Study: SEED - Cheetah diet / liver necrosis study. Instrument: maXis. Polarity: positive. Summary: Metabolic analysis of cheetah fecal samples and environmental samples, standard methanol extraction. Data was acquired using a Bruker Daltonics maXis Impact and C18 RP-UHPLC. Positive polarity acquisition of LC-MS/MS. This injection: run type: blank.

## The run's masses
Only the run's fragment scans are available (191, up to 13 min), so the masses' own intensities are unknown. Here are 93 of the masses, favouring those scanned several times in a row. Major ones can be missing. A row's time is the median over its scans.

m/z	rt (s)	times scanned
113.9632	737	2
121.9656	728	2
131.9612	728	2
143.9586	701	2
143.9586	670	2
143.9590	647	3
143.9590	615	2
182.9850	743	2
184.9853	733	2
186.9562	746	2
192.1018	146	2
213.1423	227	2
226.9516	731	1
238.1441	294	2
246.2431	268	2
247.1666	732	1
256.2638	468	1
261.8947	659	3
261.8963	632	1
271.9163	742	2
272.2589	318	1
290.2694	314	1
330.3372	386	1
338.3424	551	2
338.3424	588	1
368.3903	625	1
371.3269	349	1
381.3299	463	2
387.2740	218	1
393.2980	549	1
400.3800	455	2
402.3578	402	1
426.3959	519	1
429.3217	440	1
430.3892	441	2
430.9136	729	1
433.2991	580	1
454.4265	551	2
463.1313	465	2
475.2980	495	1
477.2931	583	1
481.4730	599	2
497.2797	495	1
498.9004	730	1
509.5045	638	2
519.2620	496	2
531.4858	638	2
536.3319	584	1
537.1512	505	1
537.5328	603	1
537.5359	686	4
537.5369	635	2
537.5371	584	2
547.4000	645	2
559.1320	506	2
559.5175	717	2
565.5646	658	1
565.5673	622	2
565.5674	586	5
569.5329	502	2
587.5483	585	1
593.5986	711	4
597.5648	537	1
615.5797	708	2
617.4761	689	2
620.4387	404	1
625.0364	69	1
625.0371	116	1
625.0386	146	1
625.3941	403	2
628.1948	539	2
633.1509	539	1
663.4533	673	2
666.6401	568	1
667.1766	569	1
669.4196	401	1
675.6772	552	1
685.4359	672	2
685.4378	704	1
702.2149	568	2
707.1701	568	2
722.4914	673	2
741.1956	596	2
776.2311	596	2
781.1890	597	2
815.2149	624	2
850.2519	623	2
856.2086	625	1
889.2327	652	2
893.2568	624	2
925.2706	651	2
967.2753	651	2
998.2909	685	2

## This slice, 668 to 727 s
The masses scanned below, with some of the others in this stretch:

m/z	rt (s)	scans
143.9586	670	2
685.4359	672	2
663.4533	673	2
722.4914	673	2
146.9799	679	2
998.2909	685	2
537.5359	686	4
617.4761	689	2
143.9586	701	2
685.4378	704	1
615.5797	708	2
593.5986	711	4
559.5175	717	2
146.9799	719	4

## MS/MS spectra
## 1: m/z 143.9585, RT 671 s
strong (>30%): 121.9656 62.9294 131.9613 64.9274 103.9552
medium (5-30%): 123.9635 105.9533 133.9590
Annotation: Reads as inorganic or metal-containing ion.

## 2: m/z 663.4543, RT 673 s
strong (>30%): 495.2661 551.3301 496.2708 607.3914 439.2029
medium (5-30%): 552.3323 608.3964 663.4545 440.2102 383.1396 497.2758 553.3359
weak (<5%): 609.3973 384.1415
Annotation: [M+H]+ of Tris(2,4-di-tert-butylphenyl)phosphate (C42H63O4P); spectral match. CC(C)(C)c1ccc(OP(=O)(Oc2ccc(C(C)(C)C)cc2C(C)(C)C)Oc2ccc(C(C)(C)C)cc2C(C)(C)C)c(C(C)(C)C)c1.
Assigned peaks:
  383.1396 C22H24O4P+
  439.2029 C26H32O4P+
  440.2102 C26H33O4P+•
  495.2661 C30H40O4P+
  551.3301 C34H48O4P+
  607.3914 C38H56O4P+ (C4H8 lost)
  608.3964 C38H57O4P+•
  663.4545 C42H64O4P+ precursor

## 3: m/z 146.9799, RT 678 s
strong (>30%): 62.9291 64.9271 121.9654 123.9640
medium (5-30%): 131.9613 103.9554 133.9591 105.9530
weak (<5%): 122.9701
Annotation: Reads as inorganic or metal-containing ion.

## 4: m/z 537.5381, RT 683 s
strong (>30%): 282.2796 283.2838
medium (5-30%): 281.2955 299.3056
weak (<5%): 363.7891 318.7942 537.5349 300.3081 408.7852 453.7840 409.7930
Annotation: [M+H]+ of C34H68N2O2; a weak lead is N-[2-(hexadecanoylamino)ethyl]hexadecanamide, CCCCCCCCCCCCCCCC(=O)NCCNC(=O)CCCCCCCCCCCCCCC or something close to it. This scan alone may not settle the call.
Assigned peaks:
  281.2955 C18H37N2+
  282.2796 C18H36NO+
  299.3056 C18H39N2O+
  537.5349 C34H69N2O2+ precursor

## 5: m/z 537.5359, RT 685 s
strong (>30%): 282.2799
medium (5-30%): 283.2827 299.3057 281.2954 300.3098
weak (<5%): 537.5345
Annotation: [M+H]+ of C34H68N2O2; a weak lead is N-[2-(hexadecanoylamino)ethyl]hexadecanamide, CCCCCCCCCCCCCCCC(=O)NCCNC(=O)CCCCCCCCCCCCCCC or something close to it. Likely class: Fatty Acyls.
Assigned peaks:
  281.2954 C18H37N2+
  282.2799 C18H36NO+
  299.3057 C18H39N2O+
  537.5345 C34H69N2O2+ precursor

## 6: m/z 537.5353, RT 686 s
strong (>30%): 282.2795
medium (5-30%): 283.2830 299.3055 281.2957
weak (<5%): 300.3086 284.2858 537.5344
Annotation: [M+H]+ of C34H68N2O2; a weak lead is N-[2-(hexadecanoylamino)ethyl]hexadecanamide, CCCCCCCCCCCCCCCC(=O)NCCNC(=O)CCCCCCCCCCCCCCC or something close to it.
Assigned peaks:
  281.2957 C18H37N2+
  282.2795 C18H36NO+
  299.3055 C18H39N2O+
  537.5344 C34H69N2O2+ precursor

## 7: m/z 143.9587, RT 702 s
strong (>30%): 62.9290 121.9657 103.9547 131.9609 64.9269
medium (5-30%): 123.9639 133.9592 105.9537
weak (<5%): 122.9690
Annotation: Reads as inorganic or metal-containing ion.

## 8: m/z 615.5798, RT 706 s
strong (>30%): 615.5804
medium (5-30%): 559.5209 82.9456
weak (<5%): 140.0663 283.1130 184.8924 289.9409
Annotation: Reads as inorganic or metal-containing ion.

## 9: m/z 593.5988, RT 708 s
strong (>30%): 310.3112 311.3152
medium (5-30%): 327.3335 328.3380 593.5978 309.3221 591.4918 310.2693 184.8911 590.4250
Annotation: Tentative composition C38H77N2O2+. This spectrum alone may not be enough to confirm it.
Ranked candidates for C38H76N2O2 [M+H]+:
  CCCCCCCCCCCCCCCCCC(=O)NCCNC(=O)CCCCCCCCCCCCCCCCC: 0.52
  N-(2-aminoethyl)-N-octadecanoyloctadecanamide, CCCCCCCCCCCCCCCCCC(=O)N(CCN)C(=O)CCCCCCCCCCCCCCCCC: 0.03
  other: 0.45
Assigned peaks:
  310.3112 C20H40NO+
  593.5978 C38H77N2O2+ precursor

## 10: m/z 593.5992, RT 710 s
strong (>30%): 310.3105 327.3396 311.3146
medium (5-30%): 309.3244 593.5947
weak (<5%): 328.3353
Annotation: Tentative composition C38H77N2O2+. This spectrum alone may not be enough to confirm it.
Ranked candidates for C38H76N2O2 [M+H]+:
  CCCCCCCCCCCCCCCCCC(=O)NCCNC(=O)CCCCCCCCCCCCCCCCC: 0.45
  N-(2-aminoethyl)-N-octadecanoyloctadecanamide, CCCCCCCCCCCCCCCCCC(=O)N(CCN)C(=O)CCCCCCCCCCCCCCCCC: 0.03
  other: 0.52
Assigned peaks:
  310.3105 C20H40NO+
  593.5947 C38H77N2O2+ precursor

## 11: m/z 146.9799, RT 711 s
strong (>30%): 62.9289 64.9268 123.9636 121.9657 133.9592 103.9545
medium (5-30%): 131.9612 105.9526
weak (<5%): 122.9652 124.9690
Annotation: Reads as inorganic or metal-containing ion.

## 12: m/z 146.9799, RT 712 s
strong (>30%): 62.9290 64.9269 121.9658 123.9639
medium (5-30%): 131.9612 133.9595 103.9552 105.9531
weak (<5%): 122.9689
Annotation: Reads as inorganic or metal-containing ion.

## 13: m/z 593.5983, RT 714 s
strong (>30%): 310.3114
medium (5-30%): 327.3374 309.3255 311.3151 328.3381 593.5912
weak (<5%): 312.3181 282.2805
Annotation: [M+H]+ of C38H76N2O2; probably CCCCCCCCCCCCCCCCCC(=O)NCCNC(=O)CCCCCCCCCCCCCCCCC or a near isomer.
Assigned peaks:
  309.3255 C20H41N2+
  310.3114 C20H40NO+
  327.3374 C20H43N2O+

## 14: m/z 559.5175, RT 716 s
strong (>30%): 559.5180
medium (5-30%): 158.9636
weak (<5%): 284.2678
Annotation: Reads as inorganic or metal-containing ion. This scan alone may not settle the call.

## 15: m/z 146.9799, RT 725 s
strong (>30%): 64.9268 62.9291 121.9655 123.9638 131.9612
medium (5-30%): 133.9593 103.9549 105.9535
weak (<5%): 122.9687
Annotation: Reads as inorganic or metal-containing ion.

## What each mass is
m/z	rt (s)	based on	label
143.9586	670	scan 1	probably an inorganic or metal-containing ion
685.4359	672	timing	probably [M+Na]+ of the molecule that gives 663.4533 (putatively Tris(2,4-di-tert-butylphenyl)phosphate), usually a lab contaminant
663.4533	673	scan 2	putatively Tris(2,4-di-tert-butylphenyl)phosphate, C42H63O4P [M+H]+, usually a lab contaminant
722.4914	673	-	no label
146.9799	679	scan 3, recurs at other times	probably an inorganic or metal-containing ion (perhaps background, or a peak's tail)
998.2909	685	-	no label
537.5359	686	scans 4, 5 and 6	tentatively N-[2-(hexadecanoylamino)ethyl]hexadecanamide or an isomer, C34H68N2O2 [M+H]+, usually a lab contaminant
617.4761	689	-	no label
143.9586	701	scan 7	probably an inorganic or metal-containing ion
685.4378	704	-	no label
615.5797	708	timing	probably [M+Na]+ of the molecule that gives 593.5986 (C38H76N2O2), usually a lab contaminant
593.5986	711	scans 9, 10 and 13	likely CCCCCCCCCCCCCCCCCC(=O)NCCNC(=O)CCCCCCCCCCCCCCCCC or an isomer, C38H76N2O2 [M+H]+, usually a lab contaminant
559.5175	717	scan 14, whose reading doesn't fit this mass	no label
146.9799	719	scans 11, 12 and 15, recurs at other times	probably an inorganic or metal-containing ion (perhaps background, or a peak's tail)

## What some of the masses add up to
- At 673 s, 2 masses probably come from one molecule, putatively Tris(2,4-di-tert-butylphenyl)phosphate (C42H63O4P), usually a lab contaminant: 663.4533 [M+H]+ and 685.4359 [M+Na]+.
- At 711 s, 2 masses probably come from one molecule, likely CCCCCCCCCCCCCCCCCC(=O)NCCNC(=O)CCCCCCCCCCCCCCCCC or an isomer (C38H76N2O2), usually a lab contaminant: 593.5986 [M+H]+ and 615.5797 [M+Na]+.